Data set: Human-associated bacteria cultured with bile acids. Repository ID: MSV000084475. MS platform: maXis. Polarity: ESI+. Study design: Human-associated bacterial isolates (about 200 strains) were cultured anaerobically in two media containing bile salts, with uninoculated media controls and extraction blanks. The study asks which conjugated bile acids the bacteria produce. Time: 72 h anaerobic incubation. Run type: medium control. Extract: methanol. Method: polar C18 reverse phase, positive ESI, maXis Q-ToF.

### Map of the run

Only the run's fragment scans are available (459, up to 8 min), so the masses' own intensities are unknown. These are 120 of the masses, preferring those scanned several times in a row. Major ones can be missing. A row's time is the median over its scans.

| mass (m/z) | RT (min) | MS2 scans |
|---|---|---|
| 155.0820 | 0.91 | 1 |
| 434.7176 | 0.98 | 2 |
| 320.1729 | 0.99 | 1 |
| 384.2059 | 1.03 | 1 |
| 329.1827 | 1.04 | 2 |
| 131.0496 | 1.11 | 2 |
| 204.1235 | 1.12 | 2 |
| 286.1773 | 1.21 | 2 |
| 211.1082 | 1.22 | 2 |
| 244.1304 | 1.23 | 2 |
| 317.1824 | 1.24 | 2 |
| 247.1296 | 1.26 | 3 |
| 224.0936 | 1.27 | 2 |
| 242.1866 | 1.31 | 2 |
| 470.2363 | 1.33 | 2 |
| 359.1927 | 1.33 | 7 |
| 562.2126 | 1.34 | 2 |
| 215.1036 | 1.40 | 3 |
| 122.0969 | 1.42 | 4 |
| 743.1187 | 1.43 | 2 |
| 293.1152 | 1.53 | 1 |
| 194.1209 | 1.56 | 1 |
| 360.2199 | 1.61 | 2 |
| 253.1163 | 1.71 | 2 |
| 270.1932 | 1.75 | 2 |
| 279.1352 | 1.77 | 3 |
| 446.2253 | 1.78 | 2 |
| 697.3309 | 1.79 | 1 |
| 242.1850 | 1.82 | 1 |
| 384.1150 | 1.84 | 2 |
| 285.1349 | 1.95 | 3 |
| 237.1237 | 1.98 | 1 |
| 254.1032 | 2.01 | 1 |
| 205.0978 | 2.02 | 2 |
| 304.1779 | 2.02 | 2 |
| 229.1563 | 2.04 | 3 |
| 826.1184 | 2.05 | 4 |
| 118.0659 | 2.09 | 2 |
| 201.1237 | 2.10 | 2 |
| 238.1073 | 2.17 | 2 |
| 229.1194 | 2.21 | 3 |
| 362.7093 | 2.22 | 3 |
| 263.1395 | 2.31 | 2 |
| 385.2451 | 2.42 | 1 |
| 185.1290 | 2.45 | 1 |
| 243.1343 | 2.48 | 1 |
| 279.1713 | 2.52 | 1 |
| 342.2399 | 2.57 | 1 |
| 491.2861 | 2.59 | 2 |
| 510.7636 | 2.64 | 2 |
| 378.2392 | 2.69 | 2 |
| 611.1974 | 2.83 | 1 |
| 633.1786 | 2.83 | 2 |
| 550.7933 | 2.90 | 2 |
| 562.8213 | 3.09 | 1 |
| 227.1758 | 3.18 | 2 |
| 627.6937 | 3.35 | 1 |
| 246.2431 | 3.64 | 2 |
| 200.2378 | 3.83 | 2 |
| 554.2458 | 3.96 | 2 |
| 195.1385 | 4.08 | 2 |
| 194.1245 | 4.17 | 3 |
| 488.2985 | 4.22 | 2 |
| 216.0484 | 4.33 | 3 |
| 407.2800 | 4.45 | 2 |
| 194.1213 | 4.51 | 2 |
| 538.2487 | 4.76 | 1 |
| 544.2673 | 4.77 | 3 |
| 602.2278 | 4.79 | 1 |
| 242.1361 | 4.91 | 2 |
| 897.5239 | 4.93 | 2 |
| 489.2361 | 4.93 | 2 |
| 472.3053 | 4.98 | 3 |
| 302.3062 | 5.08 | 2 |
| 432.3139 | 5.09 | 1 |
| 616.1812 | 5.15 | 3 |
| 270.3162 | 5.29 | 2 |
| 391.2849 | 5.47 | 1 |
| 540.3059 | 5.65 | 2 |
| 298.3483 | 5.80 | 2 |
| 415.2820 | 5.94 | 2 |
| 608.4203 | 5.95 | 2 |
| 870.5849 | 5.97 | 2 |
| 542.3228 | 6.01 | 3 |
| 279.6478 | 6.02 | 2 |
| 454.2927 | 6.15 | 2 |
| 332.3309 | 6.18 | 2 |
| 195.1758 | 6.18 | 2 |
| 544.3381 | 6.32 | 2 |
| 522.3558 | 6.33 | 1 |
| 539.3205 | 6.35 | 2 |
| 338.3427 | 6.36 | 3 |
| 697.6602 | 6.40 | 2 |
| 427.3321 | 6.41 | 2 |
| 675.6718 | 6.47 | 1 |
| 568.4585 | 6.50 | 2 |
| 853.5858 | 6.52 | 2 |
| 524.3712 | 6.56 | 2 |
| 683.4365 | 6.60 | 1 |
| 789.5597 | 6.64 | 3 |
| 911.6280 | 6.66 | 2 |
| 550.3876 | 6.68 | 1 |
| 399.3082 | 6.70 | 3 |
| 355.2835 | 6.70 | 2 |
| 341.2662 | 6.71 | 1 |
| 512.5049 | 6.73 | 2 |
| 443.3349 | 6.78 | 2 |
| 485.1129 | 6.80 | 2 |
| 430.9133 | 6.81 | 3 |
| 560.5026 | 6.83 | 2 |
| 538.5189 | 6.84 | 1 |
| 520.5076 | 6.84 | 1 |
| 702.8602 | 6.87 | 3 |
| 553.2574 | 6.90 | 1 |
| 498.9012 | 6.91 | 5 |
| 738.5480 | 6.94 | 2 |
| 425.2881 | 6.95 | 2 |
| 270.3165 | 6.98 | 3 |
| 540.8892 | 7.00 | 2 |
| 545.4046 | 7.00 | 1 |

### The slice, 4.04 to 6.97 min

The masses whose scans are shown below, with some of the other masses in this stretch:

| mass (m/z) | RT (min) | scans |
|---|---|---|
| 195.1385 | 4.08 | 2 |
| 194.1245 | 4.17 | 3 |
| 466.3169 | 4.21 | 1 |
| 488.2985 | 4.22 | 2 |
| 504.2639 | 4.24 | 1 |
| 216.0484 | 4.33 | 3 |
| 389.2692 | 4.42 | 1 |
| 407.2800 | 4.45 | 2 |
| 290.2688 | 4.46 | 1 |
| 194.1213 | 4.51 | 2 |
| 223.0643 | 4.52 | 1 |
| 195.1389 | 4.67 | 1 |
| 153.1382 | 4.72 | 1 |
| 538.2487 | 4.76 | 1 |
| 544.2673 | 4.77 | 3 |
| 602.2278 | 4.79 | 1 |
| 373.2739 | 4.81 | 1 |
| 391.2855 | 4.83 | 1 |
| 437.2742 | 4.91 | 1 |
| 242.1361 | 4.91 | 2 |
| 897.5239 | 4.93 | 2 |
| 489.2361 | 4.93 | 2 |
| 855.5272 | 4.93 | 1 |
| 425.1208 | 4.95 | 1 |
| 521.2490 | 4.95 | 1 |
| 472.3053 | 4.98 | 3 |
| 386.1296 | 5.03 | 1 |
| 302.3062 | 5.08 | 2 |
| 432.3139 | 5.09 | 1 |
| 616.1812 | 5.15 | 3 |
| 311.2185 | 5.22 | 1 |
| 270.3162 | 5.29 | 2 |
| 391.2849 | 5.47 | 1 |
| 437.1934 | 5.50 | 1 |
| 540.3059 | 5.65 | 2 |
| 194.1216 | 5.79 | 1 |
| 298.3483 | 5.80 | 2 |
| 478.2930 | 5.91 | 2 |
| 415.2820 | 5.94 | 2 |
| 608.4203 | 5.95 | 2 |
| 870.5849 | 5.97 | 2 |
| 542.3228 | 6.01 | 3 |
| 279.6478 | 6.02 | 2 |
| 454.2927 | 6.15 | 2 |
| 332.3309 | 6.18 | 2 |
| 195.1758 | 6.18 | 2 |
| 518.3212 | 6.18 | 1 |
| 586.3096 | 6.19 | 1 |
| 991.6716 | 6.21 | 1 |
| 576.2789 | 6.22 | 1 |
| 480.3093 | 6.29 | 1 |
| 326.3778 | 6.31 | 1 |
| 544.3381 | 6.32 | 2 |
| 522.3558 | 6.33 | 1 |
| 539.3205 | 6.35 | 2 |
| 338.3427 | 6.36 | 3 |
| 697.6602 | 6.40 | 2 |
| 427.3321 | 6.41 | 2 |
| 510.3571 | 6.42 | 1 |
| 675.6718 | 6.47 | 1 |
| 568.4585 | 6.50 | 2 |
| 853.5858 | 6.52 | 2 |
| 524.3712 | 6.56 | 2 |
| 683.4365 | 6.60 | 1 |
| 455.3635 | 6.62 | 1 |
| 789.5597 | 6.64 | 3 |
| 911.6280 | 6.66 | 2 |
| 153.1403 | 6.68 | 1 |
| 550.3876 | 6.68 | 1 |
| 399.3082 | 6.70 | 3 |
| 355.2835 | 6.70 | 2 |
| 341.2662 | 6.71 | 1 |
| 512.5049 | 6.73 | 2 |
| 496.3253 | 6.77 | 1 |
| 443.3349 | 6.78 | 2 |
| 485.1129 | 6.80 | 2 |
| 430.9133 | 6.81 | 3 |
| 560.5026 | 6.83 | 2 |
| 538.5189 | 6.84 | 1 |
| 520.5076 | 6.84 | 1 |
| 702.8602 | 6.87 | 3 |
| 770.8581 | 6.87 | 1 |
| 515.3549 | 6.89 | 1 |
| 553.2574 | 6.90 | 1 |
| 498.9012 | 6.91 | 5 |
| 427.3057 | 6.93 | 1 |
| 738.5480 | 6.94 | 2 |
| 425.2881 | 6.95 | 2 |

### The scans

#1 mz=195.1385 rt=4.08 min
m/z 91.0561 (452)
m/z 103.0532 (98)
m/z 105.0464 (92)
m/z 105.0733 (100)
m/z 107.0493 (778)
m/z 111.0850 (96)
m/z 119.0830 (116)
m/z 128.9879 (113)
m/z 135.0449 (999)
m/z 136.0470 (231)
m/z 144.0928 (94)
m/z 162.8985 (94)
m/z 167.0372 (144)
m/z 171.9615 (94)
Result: Ion C12H19O2+, likely [M+H]+ of C12H18O2; structure open. Some main peaks are unassigned, so the spectrum may be mixed.

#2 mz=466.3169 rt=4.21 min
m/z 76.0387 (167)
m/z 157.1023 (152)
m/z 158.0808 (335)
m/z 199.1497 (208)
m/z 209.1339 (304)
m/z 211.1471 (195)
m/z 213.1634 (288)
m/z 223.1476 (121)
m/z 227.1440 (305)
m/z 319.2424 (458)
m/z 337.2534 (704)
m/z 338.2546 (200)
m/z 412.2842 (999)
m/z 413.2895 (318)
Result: [M+H]+ of C26H43NO6. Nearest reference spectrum glycocholic acid, C(C)(CCC(=O)NCC(=O)O)C1CCC2C3C(O)CC4CC(O)CCC4(C)C3CC(O)C12C; the fit is partial, so an isomer is as likely. (Steroids and steroid derivatives).
Peak assignments:
  76.0387: C2H6NO2+
  157.1023: C12H13+
  158.0808: C7H12NO3+
  199.1497: C15H19+
  209.1339: C16H17+
  211.1471: C16H19+
  213.1634: C16H21+
  223.1476: C17H19+
  227.1440: C16H19O+
  319.2424: C24H31+
  337.2534: C24H33O+
  412.2842: C26H38NO3+ loss of 3 H2O

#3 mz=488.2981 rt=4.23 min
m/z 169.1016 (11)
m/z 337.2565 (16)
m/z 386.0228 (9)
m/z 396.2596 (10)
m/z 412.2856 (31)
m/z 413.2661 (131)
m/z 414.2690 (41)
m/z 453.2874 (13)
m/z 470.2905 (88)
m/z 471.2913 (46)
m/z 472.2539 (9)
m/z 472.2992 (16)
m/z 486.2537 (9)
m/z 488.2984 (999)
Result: Comes out with scan 2, and the two masses fit one molecule, C26H43NO6, as [M+H]+ there and [M+Na]+ here. Tentatively glycocholic acid, CC(CCC(=O)NCC(=O)O)C1CCC2C3C(O)CC4CC(O)CCC4(C)C3CC(O)C12C or a related isomer (C26H43NO6, [M+Na]+). Class: Steroids and steroid derivatives. This scan alone may not settle the call.
Peak assignments:
  169.1016: C13H13+
  413.2661: C24H38NaO4+ loss of C2H5NO2
  470.2905: C26H41NNaO5+ loss of H2O
  488.2984: C26H43NNaO6+ (precursor)

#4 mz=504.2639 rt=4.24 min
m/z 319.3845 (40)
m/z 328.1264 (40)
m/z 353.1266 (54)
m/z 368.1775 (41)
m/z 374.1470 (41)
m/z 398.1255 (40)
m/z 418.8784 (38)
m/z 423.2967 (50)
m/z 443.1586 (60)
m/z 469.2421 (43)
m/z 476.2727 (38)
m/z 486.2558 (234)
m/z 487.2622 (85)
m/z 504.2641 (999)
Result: Precursor loses H2O to 486.2558, CO to 476.2727. Formula: undetermined. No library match.

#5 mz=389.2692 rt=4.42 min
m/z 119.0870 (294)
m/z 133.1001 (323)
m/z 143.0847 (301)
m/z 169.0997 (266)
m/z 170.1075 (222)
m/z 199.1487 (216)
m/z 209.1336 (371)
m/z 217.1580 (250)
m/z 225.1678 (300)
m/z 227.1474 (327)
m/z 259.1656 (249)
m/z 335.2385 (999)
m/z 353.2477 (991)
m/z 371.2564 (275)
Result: Composition C24H37O4+; not identified further.

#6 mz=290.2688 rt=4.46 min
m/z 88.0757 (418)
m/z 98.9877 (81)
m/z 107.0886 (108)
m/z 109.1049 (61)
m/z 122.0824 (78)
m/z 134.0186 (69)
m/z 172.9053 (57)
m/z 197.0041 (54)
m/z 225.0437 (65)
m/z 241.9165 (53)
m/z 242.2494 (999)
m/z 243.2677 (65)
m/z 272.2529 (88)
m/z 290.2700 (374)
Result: Composition C16H36NO3+; not identified further. This scan alone may not settle the call.
Peak assignments:
  88.0757: C4H10NO+
  122.0824: C4H12NO3+
  242.2494: C15H32NO+ loss of CH4O2
  290.2700: C16H36NO3+ (precursor)

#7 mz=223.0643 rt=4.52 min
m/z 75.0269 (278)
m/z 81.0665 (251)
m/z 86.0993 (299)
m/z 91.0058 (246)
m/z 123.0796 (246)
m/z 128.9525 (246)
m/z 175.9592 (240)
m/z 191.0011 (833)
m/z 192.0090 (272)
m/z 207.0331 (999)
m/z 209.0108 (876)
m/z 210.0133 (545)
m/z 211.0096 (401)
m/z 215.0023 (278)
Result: Tentative composition C9H19S3+. This scan alone may not settle the call. Some main peaks are unassigned, so the spectrum may be mixed.

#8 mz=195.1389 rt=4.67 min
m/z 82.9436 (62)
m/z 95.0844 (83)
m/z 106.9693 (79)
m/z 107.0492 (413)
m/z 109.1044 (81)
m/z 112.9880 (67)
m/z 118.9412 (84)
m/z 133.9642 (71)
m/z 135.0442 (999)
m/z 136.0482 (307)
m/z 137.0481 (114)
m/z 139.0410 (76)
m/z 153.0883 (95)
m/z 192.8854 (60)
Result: Tentative composition C12H19O2+. This scan alone may not settle the call. Some main peaks are unassigned, so the spectrum may be mixed.

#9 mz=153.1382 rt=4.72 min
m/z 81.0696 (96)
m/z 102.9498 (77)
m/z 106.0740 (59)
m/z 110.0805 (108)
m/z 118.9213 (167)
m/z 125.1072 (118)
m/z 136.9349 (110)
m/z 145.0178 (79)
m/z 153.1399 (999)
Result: Tentative composition C9H17N2+.

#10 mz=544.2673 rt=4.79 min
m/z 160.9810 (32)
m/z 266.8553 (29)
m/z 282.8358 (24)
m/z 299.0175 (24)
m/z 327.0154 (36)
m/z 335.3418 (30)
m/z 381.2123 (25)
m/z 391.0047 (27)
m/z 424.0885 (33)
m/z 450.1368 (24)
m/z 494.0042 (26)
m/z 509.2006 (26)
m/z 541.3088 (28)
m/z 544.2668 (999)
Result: Tentative composition C31H39NNaO6+. This scan alone may not settle the call.

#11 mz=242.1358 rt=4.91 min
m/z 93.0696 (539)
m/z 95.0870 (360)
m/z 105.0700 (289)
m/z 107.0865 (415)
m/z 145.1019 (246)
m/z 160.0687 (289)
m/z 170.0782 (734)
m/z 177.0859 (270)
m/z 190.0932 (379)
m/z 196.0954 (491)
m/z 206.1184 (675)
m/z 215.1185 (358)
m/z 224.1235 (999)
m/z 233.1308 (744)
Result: Precursor loses C2H6O to 196.0954. Small ions: 95.0870 C7H11+. Formula: undetermined. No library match.

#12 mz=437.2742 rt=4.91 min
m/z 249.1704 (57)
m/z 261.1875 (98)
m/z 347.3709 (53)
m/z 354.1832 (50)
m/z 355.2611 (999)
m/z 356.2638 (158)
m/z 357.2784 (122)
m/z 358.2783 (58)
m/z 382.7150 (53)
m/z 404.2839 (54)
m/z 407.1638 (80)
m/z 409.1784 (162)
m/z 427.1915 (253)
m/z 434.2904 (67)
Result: Tentative composition C25H41O4S+. This scan alone may not settle the call.
Peak assignments:
  355.2611: C24H35O2+
  357.2784: C24H37O2+ loss of CH4O2S

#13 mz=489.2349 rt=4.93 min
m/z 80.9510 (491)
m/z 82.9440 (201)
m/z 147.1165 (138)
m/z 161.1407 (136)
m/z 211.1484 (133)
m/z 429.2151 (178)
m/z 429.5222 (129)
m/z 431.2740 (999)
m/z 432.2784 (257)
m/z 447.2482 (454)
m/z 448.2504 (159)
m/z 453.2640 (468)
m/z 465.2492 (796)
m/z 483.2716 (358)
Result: Precursor loses C2H4O2 to 429.2151. Small ions: 161.1407 C6H17N4O+. Formula: undetermined. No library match.

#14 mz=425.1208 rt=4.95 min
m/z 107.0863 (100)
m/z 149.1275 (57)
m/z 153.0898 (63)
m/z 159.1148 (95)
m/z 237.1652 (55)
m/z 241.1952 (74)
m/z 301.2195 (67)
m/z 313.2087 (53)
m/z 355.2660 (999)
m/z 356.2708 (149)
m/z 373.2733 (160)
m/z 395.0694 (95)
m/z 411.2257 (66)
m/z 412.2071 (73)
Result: Tentative composition C21H22NaO8+. This scan alone may not settle the call. Some main peaks are unassigned, so the spectrum may be mixed.

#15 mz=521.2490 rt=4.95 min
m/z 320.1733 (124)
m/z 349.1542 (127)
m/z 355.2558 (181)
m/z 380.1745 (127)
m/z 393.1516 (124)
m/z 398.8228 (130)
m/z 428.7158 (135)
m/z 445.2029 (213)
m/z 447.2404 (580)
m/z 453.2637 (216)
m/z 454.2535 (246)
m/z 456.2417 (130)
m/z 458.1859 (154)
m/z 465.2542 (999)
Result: Tentative composition C29H38NaO7+. Another ion of the same compound would help confirm this. Some main peaks are unassigned, so the spectrum may be mixed.

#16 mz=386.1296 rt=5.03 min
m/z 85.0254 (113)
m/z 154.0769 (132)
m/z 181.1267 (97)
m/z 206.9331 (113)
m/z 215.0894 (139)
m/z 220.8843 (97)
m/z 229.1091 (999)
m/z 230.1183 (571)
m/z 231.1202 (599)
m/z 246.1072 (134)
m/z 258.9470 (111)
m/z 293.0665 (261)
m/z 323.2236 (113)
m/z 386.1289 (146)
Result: Ion C18H20N5O3S+, likely [M+H]+ of C18H19N5O3S; structure open.
Peak assignments:
  215.0894: C14H15S+
  229.1091: C12H13N4O+
  230.1183: C14H16NO2+
  231.1202: C15H19S+
  246.1072: C13H16N3S+
  293.0665: C15H9N4O3+
  386.1289: C18H20N5O3S+ (precursor)

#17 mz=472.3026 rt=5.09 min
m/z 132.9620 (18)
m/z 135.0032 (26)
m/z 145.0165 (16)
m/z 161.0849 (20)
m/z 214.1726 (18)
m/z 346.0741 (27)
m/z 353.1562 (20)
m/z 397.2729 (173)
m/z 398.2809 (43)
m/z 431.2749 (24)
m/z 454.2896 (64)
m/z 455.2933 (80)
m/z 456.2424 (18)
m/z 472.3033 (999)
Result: Tentatively glycodeoxycholic acid, CC(CCC(=O)NCC(=O)O)C1CCC2C3CCC4CC(O)CCC4(C)C3CC(O)C12C or a related isomer (C26H43NO5, [M+Na]+). Class: Steroids and steroid derivatives.
Ranked candidates for C26H43NO5 [M+Na]+:
  29% glycodeoxycholic acid, CC(CCC(=O)NCC(=O)O)C1CCC2C3CCC4CC(O)CCC4(C)C3CC(O)C12C
  3% CC(CCC(=O)O)C1CCC2C3CCC4CC(OC(=O)CN)CCC4(C)C3CC(O)C12C
  68% other
Peak assignments:
  397.2729: C24H38NaO3+ loss of C2H5NO2
  431.2749: C24H40NaO5+ loss of C2H3N
  472.3033: C26H43NNaO5+ (precursor)

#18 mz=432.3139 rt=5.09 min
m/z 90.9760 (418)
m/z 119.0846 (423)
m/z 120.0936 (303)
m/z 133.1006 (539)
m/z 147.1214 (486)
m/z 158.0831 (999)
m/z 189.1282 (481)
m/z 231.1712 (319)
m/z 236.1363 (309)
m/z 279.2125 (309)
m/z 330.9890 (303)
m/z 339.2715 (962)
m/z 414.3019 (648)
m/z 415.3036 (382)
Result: Composition C26H42NO4+; not identified further. This scan alone may not settle the call.

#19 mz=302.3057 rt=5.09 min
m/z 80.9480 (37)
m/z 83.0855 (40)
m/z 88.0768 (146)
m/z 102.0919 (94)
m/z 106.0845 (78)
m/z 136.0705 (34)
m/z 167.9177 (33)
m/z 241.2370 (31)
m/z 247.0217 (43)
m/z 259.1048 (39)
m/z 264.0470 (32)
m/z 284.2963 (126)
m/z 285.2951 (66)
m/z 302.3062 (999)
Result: Composition C18H40NO2+; not identified further.

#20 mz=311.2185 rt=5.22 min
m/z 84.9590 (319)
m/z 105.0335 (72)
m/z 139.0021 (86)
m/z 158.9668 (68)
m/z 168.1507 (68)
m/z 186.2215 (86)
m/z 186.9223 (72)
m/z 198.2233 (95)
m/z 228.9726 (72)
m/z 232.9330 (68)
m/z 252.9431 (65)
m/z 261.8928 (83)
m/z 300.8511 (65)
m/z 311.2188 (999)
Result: Tentative composition C16H32NaO4+. Another ion of the same compound would help confirm this.

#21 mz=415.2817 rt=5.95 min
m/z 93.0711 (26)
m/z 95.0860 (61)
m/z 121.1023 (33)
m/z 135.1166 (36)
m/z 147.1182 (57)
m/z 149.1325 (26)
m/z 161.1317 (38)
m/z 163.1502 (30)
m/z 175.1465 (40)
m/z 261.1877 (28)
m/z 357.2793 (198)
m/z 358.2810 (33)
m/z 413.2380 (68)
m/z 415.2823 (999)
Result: ChenoDeoxyCholic acid, CC(CCC(=O)O)C1CCC2C3C(O)CC4CC(O)CCC4(C)C3CCC12C or a close isomer (C24H40O4, [M+Na]+). Class: Steroids and steroid derivatives.
Peak assignments:
  93.0711: C7H9+
  95.0860: C7H11+
  121.1023: C9H13+
  135.1166: C10H15+
  147.1182: C11H15+
  149.1325: C11H17+
  261.1877: C17H25O2+
  415.2823: C24H40NaO4+ (precursor)

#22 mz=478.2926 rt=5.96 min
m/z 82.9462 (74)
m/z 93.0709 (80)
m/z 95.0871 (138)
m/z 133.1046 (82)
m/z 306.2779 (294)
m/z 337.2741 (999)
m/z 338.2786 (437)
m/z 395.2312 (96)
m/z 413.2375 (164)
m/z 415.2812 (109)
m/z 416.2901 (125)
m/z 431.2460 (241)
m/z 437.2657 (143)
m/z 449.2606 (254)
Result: lysophosphatidylethanolamine; LPE 18:2; C23H44NO7P; [M+H]+.
Peak assignments:
  93.0709: C7H9+
  95.0871: C7H11+
  306.2779: C20H36NO+
  337.2741: C21H37O3+
  416.2901: C22H43NO4P+ loss of CH2O3
  437.2657: C21H42O7P+ loss of C2H3N

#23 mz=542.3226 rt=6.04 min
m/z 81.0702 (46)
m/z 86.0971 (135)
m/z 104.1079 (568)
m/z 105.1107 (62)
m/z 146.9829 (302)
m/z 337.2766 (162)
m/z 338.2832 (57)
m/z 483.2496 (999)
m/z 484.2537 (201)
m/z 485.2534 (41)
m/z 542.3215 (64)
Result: Ion C26H50NNaO7P+, likely [M+Na]+ of C26H50NO7P; structure open. Class: Glycerophospholipids.
Peak assignments:
  81.0702: C6H9+
  86.0971: C5H12N+
  104.1079: C5H14NO+
  146.9829: C2H5NaO4P+
  337.2766: C21H37O3+
  483.2496: C23H41NaO7P+ loss of C3H9N
  542.3215: C26H50NNaO7P+ (precursor)

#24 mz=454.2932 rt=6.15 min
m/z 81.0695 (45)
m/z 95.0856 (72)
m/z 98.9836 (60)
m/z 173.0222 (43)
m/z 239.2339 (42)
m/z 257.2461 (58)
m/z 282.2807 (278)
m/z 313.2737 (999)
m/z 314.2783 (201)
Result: Lipid: LPE 16:0 (C21H44NO7P, [M+H]+).
Peak assignments:
  81.0695: C6H9+
  95.0856: C7H11+
  98.9836: H4O4P+
  173.0222: C3H10O6P+
  257.2461: C16H33O2+
  282.2807: C18H36NO+
  313.2737: C19H37O3+

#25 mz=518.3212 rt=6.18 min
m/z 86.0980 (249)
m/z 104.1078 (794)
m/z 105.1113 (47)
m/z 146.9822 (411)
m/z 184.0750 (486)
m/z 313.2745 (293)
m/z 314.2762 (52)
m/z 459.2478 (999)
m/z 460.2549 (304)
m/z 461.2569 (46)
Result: Tentative: LPC 16:0 (C24H50NO7P, [M+Na]+).
Peak assignments:
  86.0980: C5H12N+
  104.1078: C5H14NO+
  146.9822: C2H5NaO4P+
  313.2745: C19H37O3+
  459.2478: C21H41NaO7P+ loss of C3H9N

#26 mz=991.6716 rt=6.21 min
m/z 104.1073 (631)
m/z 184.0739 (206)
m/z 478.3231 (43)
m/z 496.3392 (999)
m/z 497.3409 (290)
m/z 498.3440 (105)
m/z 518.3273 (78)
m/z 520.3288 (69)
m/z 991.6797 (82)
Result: Comes out with scan 25, and the two masses fit one molecule, C24H50NO7P, as [M+Na]+ there and [2M+H]+ here. The ion is then C48H101N2O14P2+.
Peak assignments:
  104.1073: C5H14NO+
  184.0739: C5H15NO4P+
  991.6797: C48H101N2O14P2+ (precursor)

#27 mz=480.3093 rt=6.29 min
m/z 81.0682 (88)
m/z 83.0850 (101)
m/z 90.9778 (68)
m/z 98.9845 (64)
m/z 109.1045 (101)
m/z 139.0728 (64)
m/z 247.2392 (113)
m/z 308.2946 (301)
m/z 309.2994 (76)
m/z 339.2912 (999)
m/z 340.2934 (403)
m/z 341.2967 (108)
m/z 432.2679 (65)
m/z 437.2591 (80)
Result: Level 3: LPE 18:1 | C23H46NO7P | [M+H]+. The chain is known only by its carbons and double bonds.
Peak assignments:
  83.0850: C6H11+
  98.9845: H4O4P+
  308.2946: C20H38NO+
  339.2912: C21H39O3+

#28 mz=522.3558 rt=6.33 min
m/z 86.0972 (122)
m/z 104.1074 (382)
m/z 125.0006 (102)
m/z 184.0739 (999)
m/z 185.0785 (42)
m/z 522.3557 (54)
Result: Fragments are those of a lysophosphatidylcholine. Mass fits LPC 18:1, C26H52NO7P, as [M+H]+.
Peak assignments:
  86.0972: C5H12N+
  104.1074: C5H14NO+
  125.0006: C2H6O4P+
  184.0739: C5H15NO4P+
  522.3557: C26H53NO7P+ (precursor)

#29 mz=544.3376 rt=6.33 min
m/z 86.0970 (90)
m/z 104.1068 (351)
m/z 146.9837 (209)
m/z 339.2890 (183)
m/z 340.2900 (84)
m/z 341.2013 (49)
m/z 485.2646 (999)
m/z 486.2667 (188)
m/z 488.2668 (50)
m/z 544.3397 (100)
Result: Elutes with scan 28, and the two masses fit one molecule, C26H52NO7P, as [M+H]+ there and [M+Na]+ here. C26H52NO7P, [M+Na]+: LPC 18:1 or an isomer (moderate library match). Compound class: lysophosphatidylcholine.
Peak assignments:
  86.0970: C5H12N+
  104.1068: C5H14NO+
  146.9837: C4H4O4P+
  485.2646: C23H43NaO7P+ loss of C3H9N
  544.3397: C26H52NNaO7P+ (precursor)

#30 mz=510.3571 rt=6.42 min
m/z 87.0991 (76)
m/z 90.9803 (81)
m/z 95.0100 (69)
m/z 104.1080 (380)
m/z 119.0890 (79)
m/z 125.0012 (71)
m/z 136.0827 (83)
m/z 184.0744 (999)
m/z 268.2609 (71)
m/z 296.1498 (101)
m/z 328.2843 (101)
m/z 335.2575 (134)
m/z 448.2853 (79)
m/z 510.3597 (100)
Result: Lipid: LPC 17:0 (C25H52NO7P, [M+H]+). Branching and the place of the chain on the backbone are not determined.
Peak assignments:
  104.1080: C5H14NO+
  125.0012: C2H6O4P+
  184.0744: C5H15NO4P+
  328.2843: C19H38NO3+
  448.2853: C22H43NO6P+
  510.3597: C25H53NO7P+ (precursor)

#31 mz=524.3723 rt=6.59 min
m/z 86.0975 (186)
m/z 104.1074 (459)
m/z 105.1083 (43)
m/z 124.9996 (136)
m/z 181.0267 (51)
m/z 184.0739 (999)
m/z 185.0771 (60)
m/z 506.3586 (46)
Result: Fragments are those of a lysophosphatidylcholine. Mass fits LPC 18:0, C26H54NO7P, as [M+H]+.
Peak assignments:
  86.0975: C5H12N+
  104.1074: C5H14NO+
  124.9996: C2H6O4P+
  181.0267: C5H10O5P+
  184.0739: C5H15NO4P+
  506.3586: C26H53NO6P+ loss of H2O

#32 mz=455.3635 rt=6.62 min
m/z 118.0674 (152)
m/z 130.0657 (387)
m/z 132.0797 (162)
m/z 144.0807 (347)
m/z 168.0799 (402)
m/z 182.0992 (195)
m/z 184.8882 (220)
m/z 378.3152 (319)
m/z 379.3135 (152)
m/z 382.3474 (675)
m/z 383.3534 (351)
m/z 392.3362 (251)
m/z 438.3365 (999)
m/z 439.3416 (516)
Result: Ion C29H47N2O2+, likely [M+H]+ of C29H46N2O2; structure open.
Ranked candidates for C29H46N2O2 [M+H]+:
  20% CCCCCCCCCCCCCCCCCC1NC(C(=O)O)Cc2c1[nH]c1ccccc21 (in silico)
  80% other
Peak assignments:
  130.0657: C9H8N+
  132.0797: C9H10N+
  144.0807: C10H10N+
  168.0799: C12H10N+
  378.3152: C27H40N+ loss of C2H7NO2
  379.3135: C26H39N2+ loss of C3H8O2
  382.3474: C27H44N+ loss of C2H3NO2
  438.3365: C29H44NO2+ loss of NH3

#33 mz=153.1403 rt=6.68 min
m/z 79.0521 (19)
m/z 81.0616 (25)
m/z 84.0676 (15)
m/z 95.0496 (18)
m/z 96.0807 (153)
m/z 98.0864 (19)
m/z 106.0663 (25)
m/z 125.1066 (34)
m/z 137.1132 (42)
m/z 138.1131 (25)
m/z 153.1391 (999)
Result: Composition C9H17N2+; not identified further.
Peak assignments:
  96.0807: C6H10N+ loss of C3H7N
  125.1066: C7H13N2+ loss of C2H4
  153.1391: C9H17N2+ (precursor)

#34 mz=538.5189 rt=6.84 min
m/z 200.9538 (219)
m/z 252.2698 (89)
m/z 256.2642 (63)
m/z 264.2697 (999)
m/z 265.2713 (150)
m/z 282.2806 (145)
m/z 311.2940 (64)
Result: The fragments point to ceramide: Cer 18:1;O2/16:0, C34H67NO3, [M+H]+.
Peak assignments:
  252.2698: C17H34N+
  256.2642: C16H34NO+
  264.2697: C18H34N+
  282.2806: C18H36NO+
  311.2940: C20H39O2+

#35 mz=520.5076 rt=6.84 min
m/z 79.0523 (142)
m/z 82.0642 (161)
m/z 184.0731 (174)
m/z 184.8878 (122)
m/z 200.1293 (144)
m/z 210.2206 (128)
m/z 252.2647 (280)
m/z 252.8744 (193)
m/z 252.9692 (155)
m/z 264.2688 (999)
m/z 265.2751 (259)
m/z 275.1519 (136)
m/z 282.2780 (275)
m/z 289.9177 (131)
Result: ceramide; Cer 18:1;O2/16:0; C34H67NO3; [M+H-H2O]+.
Peak assignments:
  82.0642: C5H8N+
  210.2206: C14H28N+
  264.2688: C18H34N+
  282.2780: C18H36NO+

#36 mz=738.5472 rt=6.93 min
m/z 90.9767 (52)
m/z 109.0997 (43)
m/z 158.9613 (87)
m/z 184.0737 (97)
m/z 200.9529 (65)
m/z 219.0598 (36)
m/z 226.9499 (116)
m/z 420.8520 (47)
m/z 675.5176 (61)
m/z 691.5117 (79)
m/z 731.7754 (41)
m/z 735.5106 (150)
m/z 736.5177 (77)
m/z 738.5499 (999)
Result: [M+H]+ of PC O-34:5, C42H76NO7P (rule-based lipid annotation).
Peak assignments:
  184.0737: C5H15NO4P+
  691.5117: C41H72O6P+ loss of CH5NO
  738.5499: C42H77NO7P+ (precursor)

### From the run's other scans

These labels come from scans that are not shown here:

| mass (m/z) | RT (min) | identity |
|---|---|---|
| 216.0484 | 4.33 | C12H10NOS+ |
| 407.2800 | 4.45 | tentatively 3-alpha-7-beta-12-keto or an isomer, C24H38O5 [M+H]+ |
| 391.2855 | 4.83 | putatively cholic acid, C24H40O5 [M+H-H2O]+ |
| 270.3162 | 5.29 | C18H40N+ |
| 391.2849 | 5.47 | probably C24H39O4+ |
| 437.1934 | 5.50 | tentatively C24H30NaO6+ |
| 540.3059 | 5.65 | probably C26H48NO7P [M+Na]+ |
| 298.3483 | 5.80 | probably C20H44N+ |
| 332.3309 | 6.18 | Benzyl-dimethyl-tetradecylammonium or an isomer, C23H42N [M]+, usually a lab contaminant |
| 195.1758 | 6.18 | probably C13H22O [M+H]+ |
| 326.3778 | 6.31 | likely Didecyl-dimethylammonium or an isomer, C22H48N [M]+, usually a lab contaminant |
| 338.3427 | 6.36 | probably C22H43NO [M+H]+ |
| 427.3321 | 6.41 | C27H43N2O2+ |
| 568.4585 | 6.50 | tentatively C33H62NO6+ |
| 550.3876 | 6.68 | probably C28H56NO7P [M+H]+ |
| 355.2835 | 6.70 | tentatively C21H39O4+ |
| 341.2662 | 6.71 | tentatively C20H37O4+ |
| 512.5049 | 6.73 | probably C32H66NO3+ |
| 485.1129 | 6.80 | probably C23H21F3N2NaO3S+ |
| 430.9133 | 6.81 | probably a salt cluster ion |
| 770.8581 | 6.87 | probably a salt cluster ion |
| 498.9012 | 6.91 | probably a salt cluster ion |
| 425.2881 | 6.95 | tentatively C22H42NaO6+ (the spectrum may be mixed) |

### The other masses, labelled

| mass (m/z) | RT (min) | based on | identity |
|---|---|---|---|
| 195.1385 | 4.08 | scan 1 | probably C12H18O2 [M+H]+ (the spectrum may be mixed) |
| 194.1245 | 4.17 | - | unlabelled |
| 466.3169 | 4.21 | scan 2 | tentatively glycocholic acid or an isomer, C26H43NO6 [M+H]+ |
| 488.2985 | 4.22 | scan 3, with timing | probably [M+Na]+ of the molecule that gives 466.3169 (tentatively glycocholic acid or an isomer) |
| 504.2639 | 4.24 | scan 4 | unlabelled |
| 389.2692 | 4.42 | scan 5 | probably C24H37O4+ |
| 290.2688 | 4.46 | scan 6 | probably C16H36NO3+ |
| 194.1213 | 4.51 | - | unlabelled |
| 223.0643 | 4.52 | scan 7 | tentatively C9H19S3+ (the spectrum may be mixed) |
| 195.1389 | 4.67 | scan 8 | tentatively C12H19O2+ (the spectrum may be mixed) |
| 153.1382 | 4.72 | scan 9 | tentatively C9H17N2+ |
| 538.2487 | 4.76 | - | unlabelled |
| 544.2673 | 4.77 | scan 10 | tentatively C31H39NNaO6+ |
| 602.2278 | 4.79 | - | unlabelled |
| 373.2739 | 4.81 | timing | probably [M+H-2H2O]+ of the molecule that gives 391.2855 (putatively cholic acid) |
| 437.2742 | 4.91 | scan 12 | tentatively C25H41O4S+ |
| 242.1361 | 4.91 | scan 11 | unlabelled |
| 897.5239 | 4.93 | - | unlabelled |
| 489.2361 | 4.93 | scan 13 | unlabelled |
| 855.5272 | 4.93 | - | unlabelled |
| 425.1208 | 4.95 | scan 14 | tentatively C21H22NaO8+ (the spectrum may be mixed) |
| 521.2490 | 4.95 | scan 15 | tentatively C29H38NaO7+ (the spectrum may be mixed) |
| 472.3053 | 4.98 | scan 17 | tentatively glycodeoxycholic acid or an isomer, C26H43NO5 [M+Na]+ |
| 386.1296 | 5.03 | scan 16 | probably C18H19N5O3S [M+H]+ |
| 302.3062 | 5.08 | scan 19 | probably C18H40NO2+ |
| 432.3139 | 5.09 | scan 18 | probably C26H42NO4+ |
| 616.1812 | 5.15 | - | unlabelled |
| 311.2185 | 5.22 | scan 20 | tentatively C16H32NaO4+ |
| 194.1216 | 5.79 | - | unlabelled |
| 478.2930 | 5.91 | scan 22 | LPE 18:2, C23H44NO7P [M+H]+ |
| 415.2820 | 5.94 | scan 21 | ChenoDeoxyCholic acid or an isomer, C24H40O4 [M+Na]+ |
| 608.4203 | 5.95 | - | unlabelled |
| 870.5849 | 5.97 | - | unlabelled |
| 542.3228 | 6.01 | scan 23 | probably C26H50NO7P [M+Na]+ |
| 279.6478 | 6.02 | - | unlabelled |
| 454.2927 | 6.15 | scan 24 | LPE 16:0, C21H44NO7P [M+H]+ |
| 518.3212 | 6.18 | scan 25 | tentatively LPC 16:0 or an isomer, C24H50NO7P [M+Na]+ |
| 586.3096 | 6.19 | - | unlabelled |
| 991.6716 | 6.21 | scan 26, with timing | probably [2M+H]+ of the molecule that gives 518.3212 (tentatively LPC 16:0 or an isomer) |
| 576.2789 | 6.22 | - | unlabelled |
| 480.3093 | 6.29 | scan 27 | LPE 18:1, C23H46NO7P [M+H]+ |
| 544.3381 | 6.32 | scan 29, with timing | probably [M+Na]+ of the molecule that gives 522.3558 (LPC 18:1) |
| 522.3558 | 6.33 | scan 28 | LPC 18:1, C26H52NO7P [M+H]+ |
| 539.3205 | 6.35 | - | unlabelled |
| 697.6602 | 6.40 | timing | probably [2M+Na]+ of the molecule that gives 338.3427 (C22H43NO) |
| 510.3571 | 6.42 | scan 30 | LPC 17:0, C25H52NO7P [M+H]+ |
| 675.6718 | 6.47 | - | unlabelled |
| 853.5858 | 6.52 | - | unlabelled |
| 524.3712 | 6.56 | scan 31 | LPC 18:0, C26H54NO7P [M+H]+ |
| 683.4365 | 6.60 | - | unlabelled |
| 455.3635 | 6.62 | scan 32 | probably C29H46N2O2 [M+H]+ |
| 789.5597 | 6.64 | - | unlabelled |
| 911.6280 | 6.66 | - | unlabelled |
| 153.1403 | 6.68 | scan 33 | C9H17N2+ |
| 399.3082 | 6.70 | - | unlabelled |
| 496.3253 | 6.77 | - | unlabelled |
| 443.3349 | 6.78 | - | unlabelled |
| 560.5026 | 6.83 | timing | probably [M+Na]+ of the molecule that gives 538.5189 (Cer 18:1;O2/16:0) |
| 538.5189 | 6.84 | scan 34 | Cer 18:1;O2/16:0, C34H67NO3 [M+H]+ |
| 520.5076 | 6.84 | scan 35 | Cer 18:1;O2/16:0, C34H67NO3 [M+H-H2O]+ |
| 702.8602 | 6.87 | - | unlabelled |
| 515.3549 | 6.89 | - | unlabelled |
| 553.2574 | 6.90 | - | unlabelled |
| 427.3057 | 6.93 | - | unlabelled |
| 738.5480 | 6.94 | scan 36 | PC O-34:5, C42H76NO7P [M+H]+ |

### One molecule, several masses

- At 4.21 min, 2 masses probably come from one molecule, tentatively glycocholic acid or an isomer (C26H43NO6): 466.3169 [M+H]+ and 488.2985 [M+Na]+.
- At 4.83 min, 2 masses probably come from one molecule, putatively cholic acid (C24H40O5): 391.2855 [M+H-H2O]+ and 373.2739 [M+H-2H2O]+.
- At 6.18 min, 2 masses probably come from one molecule, tentatively LPC 16:0 or an isomer (C24H50NO7P): 518.3212 [M+Na]+ and 991.6716 [2M+H]+.
- At 6.33 min, 2 masses probably come from one molecule, LPC 18:1 (C26H52NO7P): 522.3558 [M+H]+ and 544.3381 [M+Na]+.
- At 6.36 min, 2 masses probably come from one molecule, C22H43NO: 338.3427 [M+H]+ and 697.6602 [2M+Na]+.
- At 6.84 min, 2 masses probably come from one molecule, Cer 18:1;O2/16:0 (C34H67NO3): 538.5189 [M+H]+ and 560.5026 [M+Na]+.